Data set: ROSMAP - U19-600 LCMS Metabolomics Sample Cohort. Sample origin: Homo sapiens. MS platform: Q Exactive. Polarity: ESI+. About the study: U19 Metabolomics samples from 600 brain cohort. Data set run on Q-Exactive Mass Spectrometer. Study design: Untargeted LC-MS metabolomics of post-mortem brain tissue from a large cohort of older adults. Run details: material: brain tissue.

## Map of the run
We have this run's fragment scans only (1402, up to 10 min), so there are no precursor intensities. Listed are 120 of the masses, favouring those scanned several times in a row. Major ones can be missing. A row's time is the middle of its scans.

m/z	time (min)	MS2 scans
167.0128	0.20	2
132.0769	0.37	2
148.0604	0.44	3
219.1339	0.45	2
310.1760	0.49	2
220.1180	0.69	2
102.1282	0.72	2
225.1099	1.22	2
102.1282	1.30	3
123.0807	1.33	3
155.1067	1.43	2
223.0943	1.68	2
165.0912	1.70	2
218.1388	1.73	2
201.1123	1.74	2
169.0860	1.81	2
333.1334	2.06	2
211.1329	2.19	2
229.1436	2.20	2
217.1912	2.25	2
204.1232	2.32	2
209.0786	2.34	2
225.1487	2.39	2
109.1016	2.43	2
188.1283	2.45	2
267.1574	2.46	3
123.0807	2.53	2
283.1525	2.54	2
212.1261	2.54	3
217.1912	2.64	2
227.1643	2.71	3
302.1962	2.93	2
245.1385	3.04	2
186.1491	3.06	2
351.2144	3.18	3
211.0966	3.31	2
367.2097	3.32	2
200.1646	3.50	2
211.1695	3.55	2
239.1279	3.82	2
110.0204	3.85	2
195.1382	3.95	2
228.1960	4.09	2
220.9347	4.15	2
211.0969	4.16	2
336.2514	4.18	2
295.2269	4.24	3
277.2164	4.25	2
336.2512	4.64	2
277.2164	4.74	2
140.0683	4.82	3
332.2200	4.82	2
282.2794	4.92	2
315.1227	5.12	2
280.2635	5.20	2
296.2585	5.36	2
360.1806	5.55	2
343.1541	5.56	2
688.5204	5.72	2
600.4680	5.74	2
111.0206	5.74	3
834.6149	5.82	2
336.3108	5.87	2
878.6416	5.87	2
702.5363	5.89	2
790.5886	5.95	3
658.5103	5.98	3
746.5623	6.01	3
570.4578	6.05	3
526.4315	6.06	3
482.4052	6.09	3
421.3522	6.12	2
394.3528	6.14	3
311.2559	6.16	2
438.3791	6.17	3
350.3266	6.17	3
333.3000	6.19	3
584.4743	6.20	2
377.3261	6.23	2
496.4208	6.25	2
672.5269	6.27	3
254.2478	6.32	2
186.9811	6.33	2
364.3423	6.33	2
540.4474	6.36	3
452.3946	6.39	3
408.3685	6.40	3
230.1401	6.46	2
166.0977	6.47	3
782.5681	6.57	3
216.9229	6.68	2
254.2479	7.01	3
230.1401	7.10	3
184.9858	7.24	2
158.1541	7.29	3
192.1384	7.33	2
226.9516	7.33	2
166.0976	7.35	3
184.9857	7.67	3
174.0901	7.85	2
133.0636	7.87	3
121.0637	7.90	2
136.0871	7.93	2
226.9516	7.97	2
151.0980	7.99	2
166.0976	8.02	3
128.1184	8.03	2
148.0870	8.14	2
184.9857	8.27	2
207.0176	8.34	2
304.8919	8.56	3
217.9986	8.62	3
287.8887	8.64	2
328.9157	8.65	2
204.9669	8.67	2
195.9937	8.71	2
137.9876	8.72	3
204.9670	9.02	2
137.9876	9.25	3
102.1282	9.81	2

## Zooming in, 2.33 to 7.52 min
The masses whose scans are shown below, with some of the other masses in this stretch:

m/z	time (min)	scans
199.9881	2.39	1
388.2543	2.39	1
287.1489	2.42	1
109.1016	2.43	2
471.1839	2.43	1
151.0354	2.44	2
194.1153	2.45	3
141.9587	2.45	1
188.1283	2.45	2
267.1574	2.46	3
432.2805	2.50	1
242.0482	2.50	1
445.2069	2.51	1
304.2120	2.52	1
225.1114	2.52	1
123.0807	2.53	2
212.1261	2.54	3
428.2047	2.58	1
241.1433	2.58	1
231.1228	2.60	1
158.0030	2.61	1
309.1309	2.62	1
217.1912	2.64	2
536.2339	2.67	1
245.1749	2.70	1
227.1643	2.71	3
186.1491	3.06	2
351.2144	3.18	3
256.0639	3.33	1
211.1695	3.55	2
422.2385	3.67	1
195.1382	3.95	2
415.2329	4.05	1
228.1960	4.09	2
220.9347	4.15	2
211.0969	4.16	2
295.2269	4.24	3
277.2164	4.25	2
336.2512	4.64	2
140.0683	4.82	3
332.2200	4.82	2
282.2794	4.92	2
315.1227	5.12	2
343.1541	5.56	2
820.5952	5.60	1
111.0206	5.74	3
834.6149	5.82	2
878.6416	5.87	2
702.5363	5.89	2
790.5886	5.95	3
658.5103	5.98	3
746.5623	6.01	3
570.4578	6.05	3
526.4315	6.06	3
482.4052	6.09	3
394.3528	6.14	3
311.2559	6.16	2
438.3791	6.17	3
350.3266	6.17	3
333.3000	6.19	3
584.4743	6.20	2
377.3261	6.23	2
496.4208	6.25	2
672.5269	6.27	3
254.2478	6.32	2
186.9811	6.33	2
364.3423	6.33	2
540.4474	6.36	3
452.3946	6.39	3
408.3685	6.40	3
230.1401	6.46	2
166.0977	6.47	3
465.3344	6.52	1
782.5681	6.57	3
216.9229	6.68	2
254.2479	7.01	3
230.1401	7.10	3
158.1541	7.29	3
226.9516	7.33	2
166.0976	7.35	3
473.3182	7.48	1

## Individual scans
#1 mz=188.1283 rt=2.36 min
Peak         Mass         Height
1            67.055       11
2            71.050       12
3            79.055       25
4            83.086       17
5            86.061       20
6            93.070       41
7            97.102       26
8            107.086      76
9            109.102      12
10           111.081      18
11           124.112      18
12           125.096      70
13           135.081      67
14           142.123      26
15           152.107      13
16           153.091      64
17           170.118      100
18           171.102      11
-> Tentatively 9-amino-9-oxononanoic acid, NC(=O)CCCCCCCC(=O)O (C9H17NO3, [M+H]+). Class: Fatty Acyls.
Possible structures for C9H17NO3 [M+H]+ (probability): 9-amino-9-oxononanoic acid, NC(=O)CCCCCCCC(=O)O 0.50 | 8-amino-7-oxononanoic acid, CC(N)C(=O)CCCCCC(=O)O 0.07 | 8-amino-2-methyl-8-oxooctanoic acid, CC(CCCCCC(N)=O)C(=O)O 0.05 | not listed 0.38
Peak assignments: 171.102 = C9H15O3+ (loss of NH3) | 170.118 = C9H16NO2+ (loss of H2O) | 153.091 = C9H13O2+ (loss of H2O + NH3) | 152.107 = C9H14NO+ (loss of 2 H2O) | 142.123 = C8H16NO+ (loss of CH2O2) | 135.081 = C9H11O+ (loss of 2 H2O + NH3) | 125.096 = C8H13O+ (loss of CH5NO2) | 124.112 = C8H14N+ (loss of CH2O2 + H2O) | 111.081 = C7H11O+ (loss of C2H7NO2) | 109.102 = C8H13+ (loss of CH5NO3) | 107.086 = C8H11+ | 97.102 = C7H13+ (loss of C2H5NO3) | 93.070 = C7H9+ | 86.061 = C4H8NO+ | 83.086 = C6H11+ | 79.055 = C6H7+ | 71.050 = C4H7O+ | 67.055 = C5H7+

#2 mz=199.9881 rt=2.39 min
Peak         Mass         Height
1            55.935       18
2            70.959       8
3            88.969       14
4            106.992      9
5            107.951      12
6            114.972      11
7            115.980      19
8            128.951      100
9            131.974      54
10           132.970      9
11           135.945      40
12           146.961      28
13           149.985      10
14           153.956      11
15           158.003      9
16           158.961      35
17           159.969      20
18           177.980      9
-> Reads as inorganic or metal-containing ion.

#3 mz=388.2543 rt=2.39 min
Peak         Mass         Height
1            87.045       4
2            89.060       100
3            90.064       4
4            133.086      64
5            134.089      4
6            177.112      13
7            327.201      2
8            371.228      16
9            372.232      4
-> Likely Octaethylene glycol, OCCOCCOCCOCCOCCOCCOCCOCCO (C16H34O9, [M+NH4]+).
Possible structures for C16H34O9 [M+NH4]+ (probability): Octaethylene glycol, OCCOCCOCCOCCOCCOCCOCCOCCO 0.90 | not listed 0.10
Peak assignments: 371.228 = C16H35O9+ (loss of NH3) | 177.112 = C8H17O4+ from *CCOCCOCCOCCO | 133.086 = C6H13O3+ from *CCOCCOCCO | 89.060 = C4H9O2+ from *CCOCCO | 87.045 = C4H7O2+

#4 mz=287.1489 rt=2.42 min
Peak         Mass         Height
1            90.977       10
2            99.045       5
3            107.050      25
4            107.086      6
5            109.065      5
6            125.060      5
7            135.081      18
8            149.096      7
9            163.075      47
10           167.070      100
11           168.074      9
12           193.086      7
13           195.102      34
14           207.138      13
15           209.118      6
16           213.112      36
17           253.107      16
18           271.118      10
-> C14H23O6+; most likely C14H22O6 as [M+H]+. No structure assigned.
Possible structures for C14H22O6 [M+H]+ (probability): COc1cc(CCCO)cc(OC)c1OC(CO)CO 0.13 | not listed 0.87
Peak assignments: 271.118 = C13H19O6+ (loss of CH4) | 253.107 = C13H17O5+ | 213.112 = C11H17O4+ (loss of C3H6O2) | 209.118 = C12H17O3+ (loss of C2H6O3) | 207.138 = C13H19O2+ (loss of CH4O4) | 195.102 = C11H15O3+ (loss of C3H8O3) | 193.086 = C11H13O3+ | 167.070 = C9H11O3+ | 149.096 = C10H13O+ | 135.081 = C9H11O+ | 125.060 = C7H9O2+ | 109.065 = C7H9O+ | 107.086 = C8H11+ | 107.050 = C7H7O+ | 99.045 = C5H7O2+

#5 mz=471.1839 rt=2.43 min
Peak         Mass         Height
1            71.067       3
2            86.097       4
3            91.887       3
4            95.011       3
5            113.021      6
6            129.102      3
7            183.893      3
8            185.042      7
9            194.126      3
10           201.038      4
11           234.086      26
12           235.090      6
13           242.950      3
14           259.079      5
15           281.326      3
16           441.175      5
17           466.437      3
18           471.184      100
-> Precursor loses CH2O to 441.175. By mass alone: 129.102 C6H13N2O+, 86.097 C5H12N+. Often a marker: 86.097 (leucine or isoleucine immonium); isomers are possible.

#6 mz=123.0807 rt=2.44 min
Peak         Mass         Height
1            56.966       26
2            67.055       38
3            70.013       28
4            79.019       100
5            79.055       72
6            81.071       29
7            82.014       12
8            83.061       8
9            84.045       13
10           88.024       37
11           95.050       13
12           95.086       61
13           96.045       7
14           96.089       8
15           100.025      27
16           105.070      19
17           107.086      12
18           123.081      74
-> C8H11O+; most likely C8H10O as [M+H]+. No structure assigned.
Peak assignments: 123.081 = precursor | 105.070 = C8H9+ (loss of H2O) | 95.086 = C7H11+ (loss of CO) | 95.050 = C6H7O+ (loss of C2H4) | 81.071 = C6H9+ (loss of C2H2O) | 79.055 = C6H7+ (loss of C2H4O) | 79.019 = C5H3O+ (loss of C3H8) | 67.055 = C5H7+ (loss of C3H4O)

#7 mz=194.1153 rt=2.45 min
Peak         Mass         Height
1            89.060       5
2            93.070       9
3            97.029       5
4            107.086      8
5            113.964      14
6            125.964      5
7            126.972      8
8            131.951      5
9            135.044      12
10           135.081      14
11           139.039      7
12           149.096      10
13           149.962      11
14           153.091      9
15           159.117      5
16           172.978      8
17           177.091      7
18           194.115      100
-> By mass alone: 89.060 C4H9O2+. Often a marker: 89.060 (polyethylene glycol unit); isomers are possible.

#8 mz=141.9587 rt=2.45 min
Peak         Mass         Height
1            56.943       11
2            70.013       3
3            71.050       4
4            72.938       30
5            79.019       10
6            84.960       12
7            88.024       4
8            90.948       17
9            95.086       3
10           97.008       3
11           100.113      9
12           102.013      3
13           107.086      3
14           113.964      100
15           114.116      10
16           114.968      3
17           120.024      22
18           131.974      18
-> Reads as inorganic or metal-containing ion.

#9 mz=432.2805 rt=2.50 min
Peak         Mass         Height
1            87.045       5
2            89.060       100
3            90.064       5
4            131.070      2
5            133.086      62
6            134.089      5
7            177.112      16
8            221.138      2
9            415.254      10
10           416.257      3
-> Likely Nonaethylene glycol, OCCOCCOCCOCCOCCOCCOCCOCCOCCO (C18H38O10, [M+NH4]+). Class: Organooxygen compounds.
Possible structures for C18H38O10 [M+NH4]+ (probability): Nonaethylene glycol, OCCOCCOCCOCCOCCOCCOCCOCCOCCO 0.88 | not listed 0.12
Peak assignments: 415.254 = C18H39O10+ (loss of NH3) | 177.112 = C8H17O4+ from *CCOCCOCCOCCO | 133.086 = C6H13O3+ from *CCOCCOCCO | 89.060 = C4H9O2+ from *CCOCCO | 87.045 = C4H7O2+

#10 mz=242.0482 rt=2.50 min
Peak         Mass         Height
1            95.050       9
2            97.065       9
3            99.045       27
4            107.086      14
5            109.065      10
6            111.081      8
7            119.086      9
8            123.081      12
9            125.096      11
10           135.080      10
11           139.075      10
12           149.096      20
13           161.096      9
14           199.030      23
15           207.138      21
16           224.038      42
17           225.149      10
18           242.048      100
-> C10H12NO4S+; most likely C10H11NO4S as [M+H]+. No structure assigned. This scan alone may not settle the call.
Peak assignments: 242.048 = precursor | 224.038 = C10H10NO3S+ (loss of H2O) | 199.030 = C8H9NO3S+• | 139.075 = C8H11O2+ | 135.080 = C9H11O+ | 123.081 = C8H11O+ | 119.086 = C9H11+ | 111.081 = C7H11O+ | 109.065 = C7H9O+ | 107.086 = C8H11+ | 99.045 = C5H7O2+ | 97.065 = C6H9O+ | 95.050 = C6H7O+

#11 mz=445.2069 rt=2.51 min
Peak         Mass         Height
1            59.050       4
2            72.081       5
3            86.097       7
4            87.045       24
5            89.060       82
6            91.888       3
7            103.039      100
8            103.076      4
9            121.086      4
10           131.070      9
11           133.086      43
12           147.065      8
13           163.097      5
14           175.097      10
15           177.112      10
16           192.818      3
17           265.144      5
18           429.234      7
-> [M+H]+ of C21H32O10; a weak lead is dihydrophaseic acid 4-O-glucoside, CC(C=CC1(O)C2(C)COC1(C)CC(OC1OC(CO)C(O)C(O)C1O)C2)=CC(=O)O or something close to it. This scan alone may not settle the call.
Possible structures for C21H32O10 [M+H]+ (probability): dihydrophaseic acid 4-O-glucoside, CC(C=CC1(O)C2(C)COC1(C)CC(OC1OC(CO)C(O)C(O)C1O)C2)=CC(=O)O 0.25 | not listed 0.75
Peak assignments: 265.144 = C15H21O4+ | 177.112 = C8H17O4+ | 175.097 = C8H15O4+ | 163.097 = C7H15O4+ | 147.065 = C6H11O4+ | 133.086 = C6H13O3+ | 131.070 = C6H11O3+ | 121.086 = C5H13O3+ | 103.039 = C4H7O3+ | 89.060 = C4H9O2+ | 87.045 = C4H7O2+ | 59.050 = C3H7O+

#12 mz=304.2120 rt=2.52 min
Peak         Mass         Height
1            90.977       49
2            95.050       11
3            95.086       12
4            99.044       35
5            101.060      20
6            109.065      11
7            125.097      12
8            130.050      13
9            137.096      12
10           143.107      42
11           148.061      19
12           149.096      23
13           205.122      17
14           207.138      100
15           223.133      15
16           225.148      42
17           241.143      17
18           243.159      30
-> C15H30NO5+; most likely C15H26O5 as [M+NH4]+. No structure assigned.
Peak assignments: 243.159 = C13H23O4+ (loss of C2H7NO) | 241.143 = C13H21O4+ | 223.133 = C13H19O3+ | 207.138 = C13H19O2+ | 205.122 = C13H17O2+ | 149.096 = C10H13O+ | 143.107 = C8H15O2+ | 137.096 = C9H13O+ | 125.097 = C8H13O+ | 109.065 = C7H9O+ | 101.060 = C5H9O2+ | 99.044 = C5H7O2+ | 95.086 = C7H11+ | 95.050 = C6H7O+

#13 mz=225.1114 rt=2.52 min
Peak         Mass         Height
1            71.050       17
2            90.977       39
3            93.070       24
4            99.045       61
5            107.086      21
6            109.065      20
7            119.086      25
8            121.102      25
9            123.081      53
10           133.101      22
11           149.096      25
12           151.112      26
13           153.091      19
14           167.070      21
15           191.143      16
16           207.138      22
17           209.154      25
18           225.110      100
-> Precursor loses C2H2O3 to 151.112, C5H8O4 to 93.070. By mass alone: 151.112 C10H15O+, 149.096 C10H13O+, 133.101 C10H13+, 123.081 C8H11O+, 121.102 C9H13+, 119.086 C9H11+, 109.065 C7H9O+, 107.086 C8H11+, 99.045 C5H7O2+, 93.070 C7H9+.

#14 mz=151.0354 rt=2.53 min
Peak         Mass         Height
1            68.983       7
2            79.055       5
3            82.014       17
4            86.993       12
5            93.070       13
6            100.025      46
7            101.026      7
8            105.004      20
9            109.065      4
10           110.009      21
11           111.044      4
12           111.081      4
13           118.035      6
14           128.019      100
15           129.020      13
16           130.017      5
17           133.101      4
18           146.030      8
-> Likely magnesium adduct ion: MgC5H7N2O2+.

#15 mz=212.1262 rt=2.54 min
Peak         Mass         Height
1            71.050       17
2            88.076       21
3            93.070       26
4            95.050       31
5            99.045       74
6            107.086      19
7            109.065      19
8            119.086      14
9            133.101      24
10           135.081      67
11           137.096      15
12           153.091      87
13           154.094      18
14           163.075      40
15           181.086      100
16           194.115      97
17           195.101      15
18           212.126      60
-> Precursor loses NH3 to 195.101, H2O to 194.115. By mass alone: 137.096 C9H13O+, 88.076 C4H10NO+.

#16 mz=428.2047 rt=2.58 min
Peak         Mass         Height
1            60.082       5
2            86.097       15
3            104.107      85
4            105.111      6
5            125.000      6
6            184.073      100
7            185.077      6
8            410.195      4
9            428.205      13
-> Likely the lipid LPC 9:1;O2 (C17H34NO9P, [M+H]+).
Peak assignments: 428.205 = precursor | 410.195 = C17H33NO8P+ (loss of H2O) | 184.073 = C5H15NO4P+ | 125.000 = C2H6O4P+ | 104.107 = C5H14NO+ | 86.097 = C5H12N+ | 60.082 = C3H10N+

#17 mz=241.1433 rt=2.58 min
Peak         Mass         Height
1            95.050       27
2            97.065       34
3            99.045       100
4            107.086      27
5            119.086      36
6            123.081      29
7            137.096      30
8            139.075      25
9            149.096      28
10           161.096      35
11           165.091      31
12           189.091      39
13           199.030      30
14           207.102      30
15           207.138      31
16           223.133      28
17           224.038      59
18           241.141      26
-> C13H21O4+; most likely C13H20O4 as [M+H]+. No structure assigned.
Peak assignments: 223.133 = C13H19O3+ (loss of H2O) | 207.102 = C12H15O3+ | 189.091 = C12H13O2+ | 165.091 = C10H13O2+ (loss of C3H8O2) | 161.096 = C11H13O+ | 149.096 = C10H13O+ (loss of C3H8O3) | 139.075 = C8H11O2+ | 137.096 = C9H13O+ | 123.081 = C8H11O+ | 119.086 = C9H11+ | 107.086 = C8H11+ | 99.045 = C5H7O2+ | 97.065 = C6H9O+ | 95.050 = C6H7O+

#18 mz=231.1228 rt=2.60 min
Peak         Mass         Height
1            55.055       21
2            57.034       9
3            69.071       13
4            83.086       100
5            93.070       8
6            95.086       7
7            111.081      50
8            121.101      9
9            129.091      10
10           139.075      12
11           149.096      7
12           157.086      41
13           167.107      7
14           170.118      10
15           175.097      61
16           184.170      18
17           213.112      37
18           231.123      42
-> C11H19O5+; most likely C11H18O5 as [M+H]+. No structure assigned.
Possible structures for C11H18O5 [M+H]+ (probability): 8-(oxiran-2-ylmethoxy)-8-oxooctanoic acid, O=C(O)CCCCCCC(=O)OCC1CO1 0.28 | not listed 0.72
Peak assignments: 231.123 = precursor | 213.112 = C11H17O4+ (loss of H2O) | 175.097 = C8H15O4+ (loss of C3H4O) | 167.107 = C10H15O2+ (loss of CH2O2 + H2O) | 157.086 = C8H13O3+ (loss of C3H6O2) | 149.096 = C10H13O+ | 139.075 = C8H11O2+ (loss of C3H8O3) | 129.091 = C7H13O2+ | 121.101 = C9H13+ | 111.081 = C7H11O+ | 95.086 = C7H11+ | 93.070 = C7H9+ | 83.086 = C6H11+ | 69.071 = C5H9+ | 57.034 = C3H5O+ | 55.055 = C4H7+

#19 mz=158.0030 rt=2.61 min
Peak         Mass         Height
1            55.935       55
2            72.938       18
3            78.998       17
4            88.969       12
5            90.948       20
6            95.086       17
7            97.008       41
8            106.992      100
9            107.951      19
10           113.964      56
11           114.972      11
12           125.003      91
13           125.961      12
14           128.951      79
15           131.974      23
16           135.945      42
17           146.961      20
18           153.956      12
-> Likely iron adduct ion: FeC5H10O2+.

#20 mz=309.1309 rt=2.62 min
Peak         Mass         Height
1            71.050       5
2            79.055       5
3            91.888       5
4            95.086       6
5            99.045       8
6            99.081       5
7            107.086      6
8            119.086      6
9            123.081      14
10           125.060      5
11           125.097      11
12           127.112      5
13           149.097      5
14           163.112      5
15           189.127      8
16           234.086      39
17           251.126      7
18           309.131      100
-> Tentative composition C14H22NaO6+.
Peak assignments: 309.131 = precursor | 251.126 = C12H20NaO4+ (loss of C2H2O2) | 234.086 = C11H15NaO4+• | 189.127 = C13H17O+ | 163.112 = C11H15O+ | 149.097 = C10H13O+ | 127.112 = C8H15O+ | 125.097 = C8H13O+ | 125.060 = C7H9O2+ | 123.081 = C8H11O+ | 119.086 = C9H11+ | 107.086 = C8H11+ | 99.081 = C6H11O+ | 99.045 = C5H7O2+ | 95.086 = C7H11+ | 79.055 = C6H7+ | 71.050 = C4H7O+

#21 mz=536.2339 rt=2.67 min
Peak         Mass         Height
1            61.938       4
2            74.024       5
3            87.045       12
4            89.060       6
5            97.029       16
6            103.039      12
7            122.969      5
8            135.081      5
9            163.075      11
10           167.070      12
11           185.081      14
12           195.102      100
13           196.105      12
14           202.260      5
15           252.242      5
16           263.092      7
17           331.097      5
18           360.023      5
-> C23H38NO13+; most likely C23H34O13 as [M+NH4]+. No structure assigned.
Peak assignments: 263.092 = C14H15O5+ | 195.102 = C11H15O3+ | 185.081 = C9H13O4+ | 167.070 = C9H11O3+ | 163.075 = C10H11O2+ | 135.081 = C9H11O+ | 103.039 = C4H7O3+ | 97.029 = C5H5O2+ | 89.060 = C4H9O2+ | 87.045 = C4H7O2+

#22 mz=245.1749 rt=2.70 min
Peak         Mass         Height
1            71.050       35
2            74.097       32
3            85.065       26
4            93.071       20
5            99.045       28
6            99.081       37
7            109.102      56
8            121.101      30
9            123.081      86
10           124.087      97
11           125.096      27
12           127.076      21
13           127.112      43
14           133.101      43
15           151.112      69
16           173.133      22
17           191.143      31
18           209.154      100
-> C13H25O4+; most likely C13H24O4 as [M+H]+. No structure assigned.
Peak assignments: 209.154 = C13H21O2+ (loss of 2 H2O) | 191.143 = C13H19O+ (loss of 3 H2O) | 173.133 = C13H17+ | 151.112 = C10H15O+ | 133.101 = C10H13+ | 127.112 = C8H15O+ | 127.076 = C7H11O2+ | 125.096 = C8H13O+ | 123.081 = C8H11O+ | 121.101 = C9H13+ | 109.102 = C8H13+ | 99.081 = C6H11O+ | 99.045 = C5H7O2+ | 93.071 = C7H9+ | 85.065 = C5H9O+ | 71.050 = C4H7O+

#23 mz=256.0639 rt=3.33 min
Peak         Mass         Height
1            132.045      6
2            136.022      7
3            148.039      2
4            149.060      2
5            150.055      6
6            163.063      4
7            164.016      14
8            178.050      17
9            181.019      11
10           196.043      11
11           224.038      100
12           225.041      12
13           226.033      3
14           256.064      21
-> C11H14NO4S+; most likely C11H13NO4S as [M+H]+. No structure assigned.
Peak assignments: 256.064 = precursor | 224.038 = C10H10NO3S+ (loss of CH4O) | 196.043 = C9H10NO2S+ (loss of C2H4O2) | 181.019 = C8H7NO2S+• | 178.050 = C9H8NO3+ (loss of C2H6OS) | 164.016 = C8H6NOS+ (loss of C3H8O3) | 150.055 = C8H8NO2+ | 136.022 = C7H6NS+ | 132.045 = C8H6NO+

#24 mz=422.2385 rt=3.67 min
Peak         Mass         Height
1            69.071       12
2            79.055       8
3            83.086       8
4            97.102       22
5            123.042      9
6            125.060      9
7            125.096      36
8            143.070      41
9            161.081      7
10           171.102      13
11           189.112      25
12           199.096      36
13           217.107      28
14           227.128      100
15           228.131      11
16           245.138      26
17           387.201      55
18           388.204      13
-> Tentative composition C19H36NO9+.
Peak assignments: 227.128 = C12H19O4+ | 217.107 = C10H17O5+ | 199.096 = C10H15O4+ | 189.112 = C9H17O4+ | 171.102 = C9H15O3+ | 161.081 = C7H13O4+ | 143.070 = C7H11O3+ | 125.096 = C8H13O+ | 125.060 = C7H9O2+ | 97.102 = C7H13+ | 83.086 = C6H11+ | 79.055 = C6H7+ | 69.071 = C5H9+

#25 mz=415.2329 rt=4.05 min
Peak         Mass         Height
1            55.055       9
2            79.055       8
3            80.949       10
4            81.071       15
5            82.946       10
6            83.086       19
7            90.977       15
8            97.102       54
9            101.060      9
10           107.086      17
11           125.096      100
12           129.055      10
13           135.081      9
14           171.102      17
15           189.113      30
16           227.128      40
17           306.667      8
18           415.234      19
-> Tentative composition C21H35O8+.
Peak assignments: 415.234 = precursor | 227.128 = C12H19O4+ | 189.113 = C9H17O4+ | 171.102 = C9H15O3+ | 135.081 = C9H11O+ | 129.055 = C6H9O3+ | 125.096 = C8H13O+ | 107.086 = C8H11+ | 101.060 = C5H9O2+ | 97.102 = C7H13+ | 83.086 = C6H11+ | 81.071 = C6H9+ | 79.055 = C6H7+ | 55.055 = C4H7+

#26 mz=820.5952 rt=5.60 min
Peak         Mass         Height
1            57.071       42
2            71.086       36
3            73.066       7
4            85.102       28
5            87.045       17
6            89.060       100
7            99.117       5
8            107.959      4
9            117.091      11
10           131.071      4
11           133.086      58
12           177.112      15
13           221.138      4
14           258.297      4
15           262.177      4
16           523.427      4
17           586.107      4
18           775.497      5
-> By mass alone: 133.086 C6H13O3+, 117.091 C6H13O2+, 89.060 C4H9O2+, 87.045 C4H7O2+, 85.102 C6H13+. Often a marker: 133.086 (polyethylene glycol unit), 89.060 (polyethylene glycol unit); isomers are possible.

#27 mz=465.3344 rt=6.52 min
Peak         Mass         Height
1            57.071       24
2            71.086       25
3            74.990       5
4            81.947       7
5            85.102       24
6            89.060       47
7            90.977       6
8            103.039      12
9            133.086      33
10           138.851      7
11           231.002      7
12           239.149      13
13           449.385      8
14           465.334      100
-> By mass alone: 133.086 C6H13O3+, 103.039 C4H7O3+, 89.060 C4H9O2+, 85.102 C6H13+. Often a marker: 133.086 (polyethylene glycol unit), 89.060 (polyethylene glycol unit); isomers are possible.

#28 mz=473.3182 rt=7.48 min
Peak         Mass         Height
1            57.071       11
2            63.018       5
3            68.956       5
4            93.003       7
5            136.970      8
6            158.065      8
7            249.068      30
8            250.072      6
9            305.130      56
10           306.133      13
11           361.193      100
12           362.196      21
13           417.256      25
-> C29H46O3P+; most likely C29H45O3P as [M+H]+. No structure assigned.

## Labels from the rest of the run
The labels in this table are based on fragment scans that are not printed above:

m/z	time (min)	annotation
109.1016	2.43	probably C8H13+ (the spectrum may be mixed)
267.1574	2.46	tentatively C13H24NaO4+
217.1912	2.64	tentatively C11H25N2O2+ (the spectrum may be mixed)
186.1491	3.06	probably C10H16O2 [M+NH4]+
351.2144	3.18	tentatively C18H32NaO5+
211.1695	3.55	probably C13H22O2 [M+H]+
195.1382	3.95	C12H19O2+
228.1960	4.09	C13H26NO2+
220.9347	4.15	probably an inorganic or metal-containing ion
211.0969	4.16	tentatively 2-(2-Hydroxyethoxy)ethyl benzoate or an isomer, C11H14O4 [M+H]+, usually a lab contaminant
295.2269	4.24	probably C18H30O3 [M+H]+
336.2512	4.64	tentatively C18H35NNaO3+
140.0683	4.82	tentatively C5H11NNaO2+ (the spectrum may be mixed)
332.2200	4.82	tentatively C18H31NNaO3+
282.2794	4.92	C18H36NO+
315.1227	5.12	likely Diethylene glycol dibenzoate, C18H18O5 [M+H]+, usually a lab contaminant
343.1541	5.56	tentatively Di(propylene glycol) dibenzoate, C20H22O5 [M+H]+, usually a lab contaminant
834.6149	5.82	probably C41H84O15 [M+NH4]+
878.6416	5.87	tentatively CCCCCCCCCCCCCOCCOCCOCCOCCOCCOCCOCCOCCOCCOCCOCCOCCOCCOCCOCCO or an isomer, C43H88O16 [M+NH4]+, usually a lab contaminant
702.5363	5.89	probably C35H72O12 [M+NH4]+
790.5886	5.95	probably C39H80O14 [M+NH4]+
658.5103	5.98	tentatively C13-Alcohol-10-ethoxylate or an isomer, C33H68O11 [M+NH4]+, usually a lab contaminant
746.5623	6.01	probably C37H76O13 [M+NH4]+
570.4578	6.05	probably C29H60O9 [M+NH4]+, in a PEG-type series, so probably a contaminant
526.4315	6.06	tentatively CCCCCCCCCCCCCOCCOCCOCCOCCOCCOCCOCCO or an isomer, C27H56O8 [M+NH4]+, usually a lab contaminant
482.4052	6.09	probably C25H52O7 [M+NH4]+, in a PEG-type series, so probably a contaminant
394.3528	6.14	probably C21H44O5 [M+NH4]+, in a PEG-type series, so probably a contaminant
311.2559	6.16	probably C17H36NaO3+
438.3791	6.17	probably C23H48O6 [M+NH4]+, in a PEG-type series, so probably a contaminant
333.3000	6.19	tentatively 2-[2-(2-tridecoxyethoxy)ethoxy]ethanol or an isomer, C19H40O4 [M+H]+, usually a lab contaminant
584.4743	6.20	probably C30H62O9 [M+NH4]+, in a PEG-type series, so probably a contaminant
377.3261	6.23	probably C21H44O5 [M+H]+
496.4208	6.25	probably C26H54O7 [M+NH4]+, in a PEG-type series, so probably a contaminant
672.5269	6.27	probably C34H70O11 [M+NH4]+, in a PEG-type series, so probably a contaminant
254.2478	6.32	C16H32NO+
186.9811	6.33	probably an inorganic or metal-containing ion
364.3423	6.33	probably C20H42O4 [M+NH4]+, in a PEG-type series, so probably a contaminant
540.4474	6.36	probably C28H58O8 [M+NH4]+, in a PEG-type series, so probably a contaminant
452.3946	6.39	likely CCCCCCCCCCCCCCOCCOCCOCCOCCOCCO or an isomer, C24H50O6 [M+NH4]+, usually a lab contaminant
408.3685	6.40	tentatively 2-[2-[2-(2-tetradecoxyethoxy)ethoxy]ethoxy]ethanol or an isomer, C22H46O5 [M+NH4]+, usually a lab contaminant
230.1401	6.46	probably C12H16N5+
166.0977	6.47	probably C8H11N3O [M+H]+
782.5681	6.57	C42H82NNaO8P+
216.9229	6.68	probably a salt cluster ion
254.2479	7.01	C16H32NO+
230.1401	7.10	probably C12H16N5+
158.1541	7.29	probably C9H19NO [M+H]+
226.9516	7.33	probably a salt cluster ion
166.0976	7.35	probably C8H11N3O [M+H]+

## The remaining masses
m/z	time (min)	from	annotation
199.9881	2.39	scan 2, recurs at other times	probably an inorganic or metal-containing ion (perhaps background, or a peak's tail)
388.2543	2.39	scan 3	likely Octaethylene glycol, C16H34O9 [M+NH4]+, usually a lab contaminant
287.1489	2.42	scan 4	probably C14H22O6 [M+H]+
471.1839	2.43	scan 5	unknown
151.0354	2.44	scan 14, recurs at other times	probably a magnesium adduct ion (perhaps background, or a peak's tail)
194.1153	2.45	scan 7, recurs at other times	unknown (perhaps background, or a peak's tail)
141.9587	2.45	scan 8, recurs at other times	probably an inorganic or metal-containing ion (perhaps background, or a peak's tail)
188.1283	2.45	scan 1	tentatively 9-amino-9-oxononanoic acid, C9H17NO3 [M+H]+
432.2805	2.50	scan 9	likely Nonaethylene glycol, C18H38O10 [M+NH4]+, usually a lab contaminant
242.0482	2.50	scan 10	probably C10H11NO4S [M+H]+
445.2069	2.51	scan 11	tentatively dihydrophaseic acid 4-O-glucoside or an isomer, C21H32O10 [M+H]+
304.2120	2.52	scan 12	probably C15H26O5 [M+NH4]+
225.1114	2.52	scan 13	unknown
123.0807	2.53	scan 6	probably C8H10O [M+H]+
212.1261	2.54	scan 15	unknown
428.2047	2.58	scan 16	likely LPC 9:1;O2, C17H34NO9P [M+H]+
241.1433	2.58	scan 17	probably C13H20O4 [M+H]+
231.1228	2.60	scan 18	probably C11H18O5 [M+H]+
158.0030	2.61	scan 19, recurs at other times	probably an iron adduct ion (perhaps background, or a peak's tail)
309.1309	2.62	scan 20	tentatively C14H22NaO6+
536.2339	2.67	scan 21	probably C23H34O13 [M+NH4]+
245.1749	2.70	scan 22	probably C13H24O4 [M+H]+
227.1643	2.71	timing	probably [M+H-H2O]+ of the molecule that gives 245.1749 (C13H24O4)
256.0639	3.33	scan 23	probably C11H13NO4S [M+H]+
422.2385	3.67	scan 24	tentatively C19H36NO9+
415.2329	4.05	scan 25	tentatively C21H35O8+
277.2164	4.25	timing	probably [M+H-H2O]+ of the molecule that gives 295.2269 (C18H30O3)
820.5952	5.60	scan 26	unknown
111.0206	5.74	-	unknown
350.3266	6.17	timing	probably [M+NH4]+ of the molecule that gives 333.3000 (tentatively 2-[2-(2-tridecoxyethoxy)ethoxy]ethanol or an isomer), usually a lab contaminant
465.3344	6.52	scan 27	unknown
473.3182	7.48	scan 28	probably C29H45O3P [M+H]+

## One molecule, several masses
- At 2.70 min, 2 masses probably come from one molecule, C13H24O4: 245.1749 [M+H]+ and 227.1643 [M+H-H2O]+.
- At 4.24 min, 2 masses probably come from one molecule, C18H30O3: 295.2269 [M+H]+ and 277.2164 [M+H-H2O]+.
- At 6.19 min, 2 masses probably come from one molecule, tentatively 2-[2-(2-tridecoxyethoxy)ethoxy]ethanol or an isomer (C19H40O4), usually a lab contaminant: 333.3000 [M+H]+ and 350.3266 [M+NH4]+.